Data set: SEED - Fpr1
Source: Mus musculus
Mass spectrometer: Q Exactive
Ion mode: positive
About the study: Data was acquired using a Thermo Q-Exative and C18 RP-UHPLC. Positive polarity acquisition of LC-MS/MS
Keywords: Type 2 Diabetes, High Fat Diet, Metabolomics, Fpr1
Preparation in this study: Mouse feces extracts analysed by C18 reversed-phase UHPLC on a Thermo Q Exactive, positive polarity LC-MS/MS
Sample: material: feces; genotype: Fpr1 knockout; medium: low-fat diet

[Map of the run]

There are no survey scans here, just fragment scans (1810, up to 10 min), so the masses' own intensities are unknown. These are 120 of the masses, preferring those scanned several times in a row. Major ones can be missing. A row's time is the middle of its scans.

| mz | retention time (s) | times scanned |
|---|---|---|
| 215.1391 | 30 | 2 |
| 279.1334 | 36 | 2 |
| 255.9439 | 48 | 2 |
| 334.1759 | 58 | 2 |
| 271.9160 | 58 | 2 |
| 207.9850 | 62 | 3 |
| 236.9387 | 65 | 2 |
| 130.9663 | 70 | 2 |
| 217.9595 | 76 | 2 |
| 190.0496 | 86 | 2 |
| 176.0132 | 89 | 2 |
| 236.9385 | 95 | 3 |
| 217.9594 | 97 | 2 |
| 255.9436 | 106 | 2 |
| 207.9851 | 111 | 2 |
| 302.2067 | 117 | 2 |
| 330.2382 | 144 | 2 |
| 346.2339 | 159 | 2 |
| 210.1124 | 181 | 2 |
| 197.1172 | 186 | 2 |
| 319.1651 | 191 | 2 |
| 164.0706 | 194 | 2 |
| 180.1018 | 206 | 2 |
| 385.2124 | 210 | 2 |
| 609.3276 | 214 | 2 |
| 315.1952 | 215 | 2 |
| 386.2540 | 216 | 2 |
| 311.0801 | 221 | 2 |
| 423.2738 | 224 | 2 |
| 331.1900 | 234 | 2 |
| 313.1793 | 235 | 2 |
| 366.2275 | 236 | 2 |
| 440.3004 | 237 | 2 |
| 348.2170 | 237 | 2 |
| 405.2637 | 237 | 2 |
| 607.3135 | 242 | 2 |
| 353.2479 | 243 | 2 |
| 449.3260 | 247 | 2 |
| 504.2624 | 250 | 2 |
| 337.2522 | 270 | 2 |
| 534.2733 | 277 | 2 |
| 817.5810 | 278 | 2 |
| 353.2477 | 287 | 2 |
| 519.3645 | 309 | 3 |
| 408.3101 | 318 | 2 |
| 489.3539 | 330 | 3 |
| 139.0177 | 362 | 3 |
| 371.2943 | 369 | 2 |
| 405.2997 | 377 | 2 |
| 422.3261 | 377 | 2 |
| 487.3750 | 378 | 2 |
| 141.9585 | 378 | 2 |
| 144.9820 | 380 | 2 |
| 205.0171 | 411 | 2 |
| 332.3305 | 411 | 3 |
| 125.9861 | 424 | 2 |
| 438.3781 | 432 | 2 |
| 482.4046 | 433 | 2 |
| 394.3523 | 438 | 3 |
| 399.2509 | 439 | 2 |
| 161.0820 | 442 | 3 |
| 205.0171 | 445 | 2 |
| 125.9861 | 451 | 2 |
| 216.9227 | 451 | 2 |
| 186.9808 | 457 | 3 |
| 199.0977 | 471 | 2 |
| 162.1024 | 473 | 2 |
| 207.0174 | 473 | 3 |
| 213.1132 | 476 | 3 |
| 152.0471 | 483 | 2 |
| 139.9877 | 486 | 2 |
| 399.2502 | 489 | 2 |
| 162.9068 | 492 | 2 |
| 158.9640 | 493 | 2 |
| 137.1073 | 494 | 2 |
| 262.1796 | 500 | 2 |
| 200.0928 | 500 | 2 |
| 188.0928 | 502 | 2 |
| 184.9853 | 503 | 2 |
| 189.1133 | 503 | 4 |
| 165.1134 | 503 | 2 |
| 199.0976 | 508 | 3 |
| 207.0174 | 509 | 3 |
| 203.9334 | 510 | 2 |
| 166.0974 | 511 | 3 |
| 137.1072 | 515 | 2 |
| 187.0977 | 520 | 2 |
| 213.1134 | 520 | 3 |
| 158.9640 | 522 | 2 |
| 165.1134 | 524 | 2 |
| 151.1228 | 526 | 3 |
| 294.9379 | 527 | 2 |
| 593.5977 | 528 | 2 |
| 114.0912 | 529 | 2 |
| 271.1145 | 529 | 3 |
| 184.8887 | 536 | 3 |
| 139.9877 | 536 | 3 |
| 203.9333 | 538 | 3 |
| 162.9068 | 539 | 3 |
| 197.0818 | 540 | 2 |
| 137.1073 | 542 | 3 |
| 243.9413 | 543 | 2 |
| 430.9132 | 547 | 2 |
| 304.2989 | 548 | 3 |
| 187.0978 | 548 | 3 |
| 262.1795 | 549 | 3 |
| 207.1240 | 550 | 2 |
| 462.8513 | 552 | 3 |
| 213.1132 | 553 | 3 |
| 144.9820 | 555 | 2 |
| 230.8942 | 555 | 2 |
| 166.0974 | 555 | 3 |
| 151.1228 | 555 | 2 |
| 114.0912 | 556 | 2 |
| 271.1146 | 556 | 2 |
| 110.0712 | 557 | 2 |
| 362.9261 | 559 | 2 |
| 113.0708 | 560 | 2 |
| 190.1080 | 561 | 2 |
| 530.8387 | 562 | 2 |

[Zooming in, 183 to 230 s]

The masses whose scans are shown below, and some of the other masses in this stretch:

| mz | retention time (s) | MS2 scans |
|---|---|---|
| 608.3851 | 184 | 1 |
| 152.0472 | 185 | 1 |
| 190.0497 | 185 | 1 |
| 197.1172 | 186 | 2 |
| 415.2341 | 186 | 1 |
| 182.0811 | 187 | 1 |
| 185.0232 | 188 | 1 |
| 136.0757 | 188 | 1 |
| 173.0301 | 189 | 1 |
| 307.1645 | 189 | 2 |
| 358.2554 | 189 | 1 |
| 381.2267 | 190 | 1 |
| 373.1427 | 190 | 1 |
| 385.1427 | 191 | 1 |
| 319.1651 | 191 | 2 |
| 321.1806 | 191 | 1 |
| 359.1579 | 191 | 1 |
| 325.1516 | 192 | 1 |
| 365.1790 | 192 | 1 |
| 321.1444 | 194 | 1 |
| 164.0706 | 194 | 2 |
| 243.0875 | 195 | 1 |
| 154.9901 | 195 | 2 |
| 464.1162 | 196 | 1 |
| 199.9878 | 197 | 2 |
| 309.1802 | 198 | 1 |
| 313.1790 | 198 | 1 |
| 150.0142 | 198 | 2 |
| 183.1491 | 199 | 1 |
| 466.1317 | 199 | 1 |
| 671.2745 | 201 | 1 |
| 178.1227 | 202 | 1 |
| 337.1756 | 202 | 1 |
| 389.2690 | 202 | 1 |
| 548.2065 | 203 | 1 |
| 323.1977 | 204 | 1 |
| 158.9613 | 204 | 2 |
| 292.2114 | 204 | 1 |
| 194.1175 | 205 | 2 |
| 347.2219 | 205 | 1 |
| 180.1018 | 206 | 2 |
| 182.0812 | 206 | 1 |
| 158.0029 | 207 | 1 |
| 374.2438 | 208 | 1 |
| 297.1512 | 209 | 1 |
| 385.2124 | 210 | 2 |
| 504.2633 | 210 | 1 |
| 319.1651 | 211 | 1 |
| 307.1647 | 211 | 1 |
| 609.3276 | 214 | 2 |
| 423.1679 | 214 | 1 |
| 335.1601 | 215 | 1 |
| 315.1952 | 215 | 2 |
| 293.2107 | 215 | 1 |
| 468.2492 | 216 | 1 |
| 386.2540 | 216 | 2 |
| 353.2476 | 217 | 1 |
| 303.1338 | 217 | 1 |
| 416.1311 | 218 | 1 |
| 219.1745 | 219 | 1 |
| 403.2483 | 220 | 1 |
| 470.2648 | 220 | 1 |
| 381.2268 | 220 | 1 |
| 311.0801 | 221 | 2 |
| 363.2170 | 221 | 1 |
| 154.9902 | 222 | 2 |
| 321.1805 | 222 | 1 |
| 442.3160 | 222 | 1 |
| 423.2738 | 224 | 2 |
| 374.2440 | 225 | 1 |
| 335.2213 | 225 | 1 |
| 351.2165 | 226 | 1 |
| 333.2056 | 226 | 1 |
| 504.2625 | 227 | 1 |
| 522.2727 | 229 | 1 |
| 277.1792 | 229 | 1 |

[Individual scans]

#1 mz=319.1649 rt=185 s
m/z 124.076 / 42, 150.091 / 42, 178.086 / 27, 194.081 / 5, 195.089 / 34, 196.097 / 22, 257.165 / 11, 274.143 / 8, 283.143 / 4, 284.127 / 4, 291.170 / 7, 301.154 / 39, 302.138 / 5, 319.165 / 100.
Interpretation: The ion is C17H23N2O4+.
Fragment ions: 319.165 precursor | 302.138 C17H20NO4+ (NH3 lost) | 301.154 C17H21N2O3+ (H2O lost) | 291.170 C16H23N2O3+ (CO lost) | 284.127 C17H18NO3+ (H2O + NH3 lost) | 283.143 C17H19N2O2+ (2 H2O lost) | 274.143 C16H20NO3+ (CH3NO lost) | 257.165 C16H21N2O+ (CH2O3 lost) | 196.097 C10H14NO3+ (C7H9NO lost) | 195.089 C10H13NO3+• | 194.081 C10H12NO3+ (C7H11NO lost) | 178.086 C10H12NO2+ (C7H11NO2 lost) | 150.091 C9H12NO+ (C8H11NO3 lost) | 124.076 C7H10NO+ (C10H13NO3 lost)

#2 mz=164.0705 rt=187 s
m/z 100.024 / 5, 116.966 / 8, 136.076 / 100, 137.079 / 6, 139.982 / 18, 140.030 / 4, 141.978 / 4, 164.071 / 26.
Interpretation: The ion is C9H10NO2+. This ion alone may not settle the call.
Fragment ions: 164.071 precursor | 136.076 C8H10NO+ (CO lost)

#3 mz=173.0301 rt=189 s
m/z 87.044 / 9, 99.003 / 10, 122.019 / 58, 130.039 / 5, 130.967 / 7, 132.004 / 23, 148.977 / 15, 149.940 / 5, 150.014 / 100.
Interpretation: Likely inorganic or metal-containing ion. A better scan would help confirm this.

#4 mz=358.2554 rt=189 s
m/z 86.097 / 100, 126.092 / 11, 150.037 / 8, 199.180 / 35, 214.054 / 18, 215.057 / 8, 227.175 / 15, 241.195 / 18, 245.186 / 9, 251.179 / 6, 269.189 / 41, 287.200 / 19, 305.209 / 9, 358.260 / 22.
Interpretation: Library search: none. Formula: undetermined. By mass alone: 126.092 C7H12NO+, 86.097 C5H12N+. Often a marker: 86.097 (leucine or isoleucine immonium); isomers are possible.

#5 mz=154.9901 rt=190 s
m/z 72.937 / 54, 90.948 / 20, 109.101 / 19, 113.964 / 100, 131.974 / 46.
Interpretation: Likely inorganic or metal-containing ion.

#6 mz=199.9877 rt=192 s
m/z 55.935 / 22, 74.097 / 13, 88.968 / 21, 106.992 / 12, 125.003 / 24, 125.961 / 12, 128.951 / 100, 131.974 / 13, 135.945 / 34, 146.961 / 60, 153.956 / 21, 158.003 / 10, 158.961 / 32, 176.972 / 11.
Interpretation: Likely inorganic or metal-containing ion.

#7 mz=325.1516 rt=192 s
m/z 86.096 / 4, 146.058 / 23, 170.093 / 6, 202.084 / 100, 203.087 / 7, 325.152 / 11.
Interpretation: The ion is C17H22N2NaO3+. This ion alone may not settle the call.
Fragment ions: 325.152 precursor | 202.084 C10H13NNaO2+ (C7H9NO lost) | 146.058 C7H9NNaO+ (C10H13NO2 lost) | 86.096 C5H12N+

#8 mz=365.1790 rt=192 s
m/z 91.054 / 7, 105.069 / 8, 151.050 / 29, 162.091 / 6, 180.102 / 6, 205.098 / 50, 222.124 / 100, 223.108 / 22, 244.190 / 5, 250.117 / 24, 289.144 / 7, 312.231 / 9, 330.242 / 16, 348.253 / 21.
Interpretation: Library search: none. Formula: undetermined. By mass alone: 105.069 C8H9+, 91.054 C7H7+.

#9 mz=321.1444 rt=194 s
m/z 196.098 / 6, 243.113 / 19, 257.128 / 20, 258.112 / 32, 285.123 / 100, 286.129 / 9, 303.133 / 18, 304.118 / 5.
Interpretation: Ion C16H21N2O5+, likely [M+H]+ of C16H20N2O5; structure open.
Fragment ions: 304.118 C16H18NO5+ (NH3 lost) | 303.133 C16H19N2O4+ (H2O lost) | 285.123 C16H17N2O3+ (2 H2O lost) | 258.112 C15H16NO3+ (CH5NO2 lost) | 257.128 C15H17N2O2+ (CH2O2 + H2O lost) | 243.113 C14H15N2O2+ (C2H6O3 lost) | 196.098 C10H14NO3+ (C6H7NO2 lost)

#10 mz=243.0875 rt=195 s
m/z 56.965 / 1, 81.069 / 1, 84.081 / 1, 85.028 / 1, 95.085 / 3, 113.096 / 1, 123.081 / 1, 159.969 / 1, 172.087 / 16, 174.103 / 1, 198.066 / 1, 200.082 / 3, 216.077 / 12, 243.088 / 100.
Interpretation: Best structure, with high confidence: lumichrome, Cc1cc2nc3[nH]c(=O)[nH]c(=O)c3nc2cc1C (C12H10N4O2, [M+H]+).
Structure candidates for C12H10N4O2 [M+H]+, most likely first: lumichrome, Cc1cc2nc3[nH]c(=O)[nH]c(=O)c3nc2cc1C, p=0.92 | none of these, p=0.08
Fragment ions: 243.088 precursor | 216.077 C11H10N3O2+ (HCN lost) | 200.082 C11H10N3O+ (HNCO lost) | 198.066 C11H8N3O+ (CH3NO lost) | 172.087 C10H10N3+ (C2HNO2 lost) | 85.028 C4H5O2+ (C8H6N4 lost)

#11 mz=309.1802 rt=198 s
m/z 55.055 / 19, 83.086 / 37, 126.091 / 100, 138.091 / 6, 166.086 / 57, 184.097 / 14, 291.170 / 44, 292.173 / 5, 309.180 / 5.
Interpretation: Ion C16H25N2O4+; neutral C16H24N2O4, RDBE 6; structure open.
Fragment ions: 309.180 precursor | 291.170 C16H23N2O3+ (H2O lost) | 184.097 C9H14NO3+ (C7H11NO lost) | 166.086 C9H12NO2+ (C7H13NO2 lost) | 138.091 C8H12NO+ (C8H13NO3 lost) | 126.091 C7H12NO+ (C9H13NO3 lost) | 83.086 C6H11+ | 55.055 C4H7+

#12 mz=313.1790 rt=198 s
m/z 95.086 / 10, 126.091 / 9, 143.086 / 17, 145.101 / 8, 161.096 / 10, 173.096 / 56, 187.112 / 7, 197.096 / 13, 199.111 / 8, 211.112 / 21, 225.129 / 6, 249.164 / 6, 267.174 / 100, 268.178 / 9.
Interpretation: The ion is C20H25O3+.
Fragment ions: 267.174 C19H23O+ (CH2O2 lost) | 249.164 C19H21+ (CH2O2 + H2O lost) | 211.112 C15H15O+ (C5H10O2 lost) | 199.111 C14H15O+ (C6H10O2 lost) | 197.096 C14H13O+ (C6H12O2 lost) | 187.112 C13H15O+ (C7H10O2 lost) | 173.096 C12H13O+ (C8H12O2 lost) | 161.096 C11H13O+ (C9H12O2 lost) | 145.101 C11H13+ (C9H12O3 lost) | 143.086 C11H11+ (C9H14O3 lost) | 95.086 C7H11+

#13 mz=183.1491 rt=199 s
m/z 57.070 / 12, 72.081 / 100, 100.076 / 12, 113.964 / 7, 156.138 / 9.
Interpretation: The ion is C10H19N2O+.
Fragment ions: 156.138 C9H18NO+ (HCN lost) | 100.076 C5H10NO+ (C5H9N lost) | 72.081 C4H10N+ (C6H9NO lost) | 57.070 C4H9+ (C6H10N2O lost)

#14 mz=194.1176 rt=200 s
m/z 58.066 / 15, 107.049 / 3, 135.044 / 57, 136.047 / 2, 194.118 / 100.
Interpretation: [M]+ of C11H16NO2; best candidate, uncertain: (4-carboxyphenyl)methyl-trimethylazanium, C[N+](C)(C)Cc1ccc(C(=O)O)cc1.
Structure candidates for C11H16NO2 [M]+, most likely first: (4-carboxyphenyl)methyl-trimethylazanium, C[N+](C)(C)Cc1ccc(C(=O)O)cc1, p=0.58 | (3-carboxyphenyl)methyl-trimethylazanium, C[N+](C)(C)Cc1cccc(C(=O)O)c1, p=0.06 | none of these, p=0.36
Fragment ions: 194.118 precursor | 135.044 C8H7O2+ (C3H9N lost) | 107.049 C7H7O+ (C4H9NO lost) | 58.066 C3H8N+ (C8H8O2 lost)

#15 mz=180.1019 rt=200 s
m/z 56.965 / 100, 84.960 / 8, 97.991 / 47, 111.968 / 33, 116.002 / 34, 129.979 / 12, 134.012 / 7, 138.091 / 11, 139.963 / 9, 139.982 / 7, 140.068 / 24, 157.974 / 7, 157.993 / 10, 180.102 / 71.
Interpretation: The ion is C10H14NO2+. A better scan would help confirm this. Much of the strong signal is not assigned to this ion.

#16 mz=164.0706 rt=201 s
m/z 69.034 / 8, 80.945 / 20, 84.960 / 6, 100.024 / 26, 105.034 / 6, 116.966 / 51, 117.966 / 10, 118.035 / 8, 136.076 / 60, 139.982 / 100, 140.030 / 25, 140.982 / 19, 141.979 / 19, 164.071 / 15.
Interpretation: The ion is C9H10NO2+. This ion alone may not settle the call. Much of the strong signal is not assigned to this ion.

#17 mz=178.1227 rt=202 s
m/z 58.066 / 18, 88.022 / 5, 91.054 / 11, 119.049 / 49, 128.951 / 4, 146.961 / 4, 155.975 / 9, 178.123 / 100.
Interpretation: [M]+ of C11H16NO, probably trimethyl(phenacyl)azanium, C[N+](C)(C)CC(=O)c1ccccc1. A better scan would help confirm this.
Structure candidates for C11H16NO [M]+, most likely first: trimethyl(phenacyl)azanium, C[N+](C)(C)CC(=O)c1ccccc1, p=0.72 | none of these, p=0.28
Fragment ions: 178.123 precursor | 119.049 C8H7O+ from *CC(=O)c1ccccc1 | 91.054 C7H7+ (C4H9NO lost) | 58.066 C3H8N+ dimethyliminium

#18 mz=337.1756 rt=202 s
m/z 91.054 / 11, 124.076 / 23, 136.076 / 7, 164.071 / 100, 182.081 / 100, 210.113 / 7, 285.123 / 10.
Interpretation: The ion is C17H25N2O5+. This ion alone may not settle the call.
Fragment ions: 285.123 C16H17N2O3+ | 210.113 C11H16NO3+ (C6H9NO2 lost) | 182.081 C9H12NO3+ (C8H13NO2 lost) | 164.071 C9H10NO2+ (C8H15NO3 lost) | 136.076 C8H10NO+ | 124.076 C7H10NO+ | 91.054 C7H7+

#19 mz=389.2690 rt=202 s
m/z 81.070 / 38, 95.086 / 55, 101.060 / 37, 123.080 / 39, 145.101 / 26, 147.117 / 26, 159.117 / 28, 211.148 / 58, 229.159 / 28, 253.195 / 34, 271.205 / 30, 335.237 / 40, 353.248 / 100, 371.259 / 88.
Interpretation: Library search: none. Formula: undetermined. Precursor loses H2O to 371.259, 2 H2O to 353.248, 3 H2O to 335.237. By mass alone: 159.117 C12H15+, 147.117 C11H15+, 145.101 C11H13+, 123.080 C8H11O+, 101.060 C5H9O2+, 95.086 C7H11+, 81.070 C6H9+.

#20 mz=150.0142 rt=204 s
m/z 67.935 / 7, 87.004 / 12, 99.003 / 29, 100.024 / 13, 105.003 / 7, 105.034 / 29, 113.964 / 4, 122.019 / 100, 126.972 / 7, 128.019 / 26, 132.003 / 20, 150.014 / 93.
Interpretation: Likely magnesium adduct ion: MgC4H7O3Na+.

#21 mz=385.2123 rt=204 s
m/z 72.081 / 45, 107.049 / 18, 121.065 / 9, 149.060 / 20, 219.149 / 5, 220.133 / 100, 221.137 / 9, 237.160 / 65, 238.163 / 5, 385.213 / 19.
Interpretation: The ion is C22H29N2O4+.
Fragment ions: 385.213 precursor | 237.160 C13H21N2O2+ (C9H8O2 lost) | 220.133 C13H18NO2+ (C9H11NO2 lost) | 219.149 C13H19N2O+ (C9H10O3 lost) | 149.060 C9H9O2+ | 121.065 C8H9O+ | 107.049 C7H7O+ | 72.081 C4H10N+

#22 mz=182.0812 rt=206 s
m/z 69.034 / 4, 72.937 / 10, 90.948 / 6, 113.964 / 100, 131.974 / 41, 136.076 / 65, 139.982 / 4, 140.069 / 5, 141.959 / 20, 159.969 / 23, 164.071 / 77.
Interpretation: Tentative composition C9H12NO3+. Much of the strong signal is not assigned to this ion.

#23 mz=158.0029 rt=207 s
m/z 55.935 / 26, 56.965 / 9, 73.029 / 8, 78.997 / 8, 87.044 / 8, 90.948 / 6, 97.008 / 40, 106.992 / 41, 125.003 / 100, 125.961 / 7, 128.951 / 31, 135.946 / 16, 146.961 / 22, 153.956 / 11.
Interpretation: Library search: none. Formula: undetermined.

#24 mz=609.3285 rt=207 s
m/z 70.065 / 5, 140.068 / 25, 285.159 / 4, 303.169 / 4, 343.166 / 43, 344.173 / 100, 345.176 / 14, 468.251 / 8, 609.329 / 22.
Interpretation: Tentative composition C33H45N4O7+.
Fragment ions: 609.329 precursor | 344.173 C19H24N2O4+• | 343.166 C19H23N2O4+ | 285.159 C17H21N2O2+ | 140.068 C5H8N4O+• | 70.065 C4H8N+

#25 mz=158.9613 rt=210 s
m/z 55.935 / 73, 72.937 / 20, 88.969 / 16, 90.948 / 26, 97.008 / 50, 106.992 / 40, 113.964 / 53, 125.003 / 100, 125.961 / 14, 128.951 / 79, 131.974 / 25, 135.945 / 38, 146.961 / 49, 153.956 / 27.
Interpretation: Likely salt cluster ion.

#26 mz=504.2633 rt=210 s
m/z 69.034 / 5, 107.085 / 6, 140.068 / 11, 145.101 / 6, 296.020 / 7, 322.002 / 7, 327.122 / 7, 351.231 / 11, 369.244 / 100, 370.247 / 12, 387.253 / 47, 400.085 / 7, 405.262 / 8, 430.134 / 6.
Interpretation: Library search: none. Formula: undetermined. By mass alone: 145.101 C11H13+, 107.085 C8H11+, 69.034 C4H5O+.

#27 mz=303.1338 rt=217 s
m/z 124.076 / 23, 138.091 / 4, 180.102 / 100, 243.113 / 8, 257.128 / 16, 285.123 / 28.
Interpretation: The ion is C16H19N2O4+.
Fragment ions: 285.123 C16H17N2O3+ (H2O lost) | 257.128 C15H17N2O2+ (CH2O2 lost) | 243.113 C14H15N2O2+ (C2H4O2 lost) | 180.102 C10H14NO2+ (C6H5NO2 lost) | 138.091 C8H12NO+ (C8H7NO3 lost) | 124.076 C7H10NO+ (C9H9NO3 lost)

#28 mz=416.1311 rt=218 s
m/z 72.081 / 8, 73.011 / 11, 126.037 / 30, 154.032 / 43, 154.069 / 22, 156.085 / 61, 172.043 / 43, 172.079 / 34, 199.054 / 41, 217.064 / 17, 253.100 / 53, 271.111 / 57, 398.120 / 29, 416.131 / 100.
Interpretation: Tentative composition C17H26N3O5S2+.
Fragment ions: 416.131 precursor | 398.120 C17H24N3O4S2+ (H2O lost) | 271.111 C12H19N2O3S+ (C5H7NO2S lost) | 253.100 C12H17N2O2S+ (C5H9NO3S lost) | 172.079 C8H14NOS+ | 172.043 C7H10NO2S+ | 156.085 C8H14NS+ | 154.069 C8H12NS+ | 154.032 C7H8NOS+ | 126.037 C6H8NS+ | 73.011 C3H5S+ | 72.081 C4H10N+

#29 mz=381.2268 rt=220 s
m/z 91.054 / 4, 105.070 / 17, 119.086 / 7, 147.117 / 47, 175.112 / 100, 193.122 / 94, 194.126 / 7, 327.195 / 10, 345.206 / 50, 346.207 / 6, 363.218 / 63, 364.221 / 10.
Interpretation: The ion is C21H33O6+.
Fragment ions: 363.218 C21H31O5+ (H2O lost) | 345.206 C21H29O4+ (2 H2O lost) | 327.195 C21H27O3+ (3 H2O lost) | 193.122 C12H17O2+ (C9H16O4 lost) | 175.112 C12H15O+ | 147.117 C11H15+ | 119.086 C9H11+ | 105.070 C8H9+ | 91.054 C7H7+

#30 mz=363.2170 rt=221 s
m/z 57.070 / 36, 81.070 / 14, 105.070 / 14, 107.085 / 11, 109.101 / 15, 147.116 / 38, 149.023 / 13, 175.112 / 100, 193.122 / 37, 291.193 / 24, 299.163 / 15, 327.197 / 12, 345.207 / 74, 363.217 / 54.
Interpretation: Tentative composition C21H31O5+.
Fragment ions: 363.217 precursor | 345.207 C21H29O4+ (H2O lost) | 327.197 C21H27O3+ (2 H2O lost) | 299.163 C19H23O3+ | 193.122 C12H17O2+ (C9H14O3 lost) | 175.112 C12H15O+ (C9H16O4 lost) | 149.023 C8H5O3+ | 147.116 C11H15+ | 109.101 C8H13+ | 107.085 C8H11+ | 105.070 C8H9+ | 81.070 C6H9+ | 57.070 C4H9+

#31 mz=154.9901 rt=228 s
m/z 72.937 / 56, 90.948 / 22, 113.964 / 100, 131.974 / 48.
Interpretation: Likely inorganic or metal-containing ion.

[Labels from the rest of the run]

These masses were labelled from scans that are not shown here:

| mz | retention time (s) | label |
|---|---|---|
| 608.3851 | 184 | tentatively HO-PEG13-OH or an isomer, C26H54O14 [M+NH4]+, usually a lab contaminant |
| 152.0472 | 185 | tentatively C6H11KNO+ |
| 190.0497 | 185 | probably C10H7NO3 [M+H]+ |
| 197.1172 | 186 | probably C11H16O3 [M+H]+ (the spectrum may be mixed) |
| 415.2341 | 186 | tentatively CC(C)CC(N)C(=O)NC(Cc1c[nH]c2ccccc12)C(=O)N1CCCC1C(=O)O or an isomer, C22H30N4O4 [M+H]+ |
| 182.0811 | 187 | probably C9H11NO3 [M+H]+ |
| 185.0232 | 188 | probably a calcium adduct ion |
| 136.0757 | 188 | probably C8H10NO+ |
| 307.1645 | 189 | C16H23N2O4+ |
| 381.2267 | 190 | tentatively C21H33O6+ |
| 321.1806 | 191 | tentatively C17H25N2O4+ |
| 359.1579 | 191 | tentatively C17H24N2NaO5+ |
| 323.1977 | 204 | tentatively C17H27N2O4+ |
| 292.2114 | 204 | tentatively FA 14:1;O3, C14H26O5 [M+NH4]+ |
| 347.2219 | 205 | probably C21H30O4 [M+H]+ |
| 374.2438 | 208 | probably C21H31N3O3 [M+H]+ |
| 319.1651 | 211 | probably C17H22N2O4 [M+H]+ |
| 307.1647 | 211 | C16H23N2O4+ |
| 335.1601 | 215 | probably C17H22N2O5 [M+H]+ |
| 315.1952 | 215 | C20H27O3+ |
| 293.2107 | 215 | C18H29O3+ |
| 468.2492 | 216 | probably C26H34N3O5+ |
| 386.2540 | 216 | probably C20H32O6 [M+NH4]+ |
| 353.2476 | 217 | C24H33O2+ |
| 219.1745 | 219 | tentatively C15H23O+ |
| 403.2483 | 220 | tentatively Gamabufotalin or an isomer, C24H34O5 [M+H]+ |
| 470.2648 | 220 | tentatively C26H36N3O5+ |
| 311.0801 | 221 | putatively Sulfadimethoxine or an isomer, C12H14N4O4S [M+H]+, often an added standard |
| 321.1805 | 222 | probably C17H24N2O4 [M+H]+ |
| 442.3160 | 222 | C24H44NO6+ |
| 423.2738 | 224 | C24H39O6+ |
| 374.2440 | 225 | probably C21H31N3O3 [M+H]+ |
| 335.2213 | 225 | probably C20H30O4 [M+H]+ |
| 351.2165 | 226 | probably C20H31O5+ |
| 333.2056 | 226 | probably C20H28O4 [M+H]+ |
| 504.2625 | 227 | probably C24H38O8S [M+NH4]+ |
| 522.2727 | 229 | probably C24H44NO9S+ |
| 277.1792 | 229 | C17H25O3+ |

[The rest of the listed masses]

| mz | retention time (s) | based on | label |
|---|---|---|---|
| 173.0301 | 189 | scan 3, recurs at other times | probably an inorganic or metal-containing ion (perhaps background, or a peak's tail) |
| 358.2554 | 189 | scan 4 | unlabelled |
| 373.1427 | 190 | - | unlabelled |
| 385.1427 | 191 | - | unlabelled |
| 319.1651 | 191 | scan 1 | C17H23N2O4+ |
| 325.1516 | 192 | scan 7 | probably C17H22N2NaO3+ |
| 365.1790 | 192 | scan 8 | unlabelled |
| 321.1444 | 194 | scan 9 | probably C16H20N2O5 [M+H]+ |
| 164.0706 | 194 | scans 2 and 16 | probably C9H10NO2+ |
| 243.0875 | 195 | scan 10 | lumichrome, C12H10N4O2 [M+H]+ |
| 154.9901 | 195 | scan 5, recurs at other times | probably an inorganic or metal-containing ion (perhaps background, or a peak's tail) |
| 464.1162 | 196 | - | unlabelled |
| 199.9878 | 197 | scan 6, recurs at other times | probably an inorganic or metal-containing ion (perhaps background, or a peak's tail) |
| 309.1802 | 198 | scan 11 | C16H25N2O4+ |
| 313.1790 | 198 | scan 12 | C20H25O3+ |
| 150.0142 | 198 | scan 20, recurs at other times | probably a magnesium adduct ion (perhaps background, or a peak's tail) |
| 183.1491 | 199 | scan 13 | C10H19N2O+ |
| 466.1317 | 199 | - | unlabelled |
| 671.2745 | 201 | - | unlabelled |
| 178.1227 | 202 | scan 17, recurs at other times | likely trimethyl(phenacyl)azanium, C11H16NO [M]+ (perhaps background, or a peak's tail) |
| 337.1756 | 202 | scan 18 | probably C17H25N2O5+ |
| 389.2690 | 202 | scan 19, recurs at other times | unlabelled (perhaps background, or a peak's tail) |
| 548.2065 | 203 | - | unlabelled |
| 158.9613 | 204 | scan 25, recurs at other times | probably a salt cluster ion (perhaps background, or a peak's tail) |
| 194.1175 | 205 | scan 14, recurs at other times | tentatively (4-carboxyphenyl)methyl-trimethylazanium, C11H16NO2 [M]+, usually a lab contaminant (perhaps background, or a peak's tail) |
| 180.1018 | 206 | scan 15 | probably C10H14NO2+ (the spectrum may be mixed) |
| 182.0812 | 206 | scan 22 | tentatively C9H12NO3+ (the spectrum may be mixed) |
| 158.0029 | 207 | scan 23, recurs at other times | unlabelled (perhaps background, or a peak's tail) |
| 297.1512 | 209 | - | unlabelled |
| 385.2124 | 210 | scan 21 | C22H29N2O4+ |
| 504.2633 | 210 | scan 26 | unlabelled |
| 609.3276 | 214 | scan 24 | tentatively C33H45N4O7+ |
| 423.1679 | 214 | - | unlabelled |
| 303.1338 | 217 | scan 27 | C16H19N2O4+ |
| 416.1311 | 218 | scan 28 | tentatively C17H26N3O5S2+ |
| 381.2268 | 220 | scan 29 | C21H33O6+ |
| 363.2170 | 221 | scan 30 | tentatively C21H31O5+ |
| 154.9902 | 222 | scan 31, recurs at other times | probably an inorganic or metal-containing ion (perhaps background, or a peak's tail) |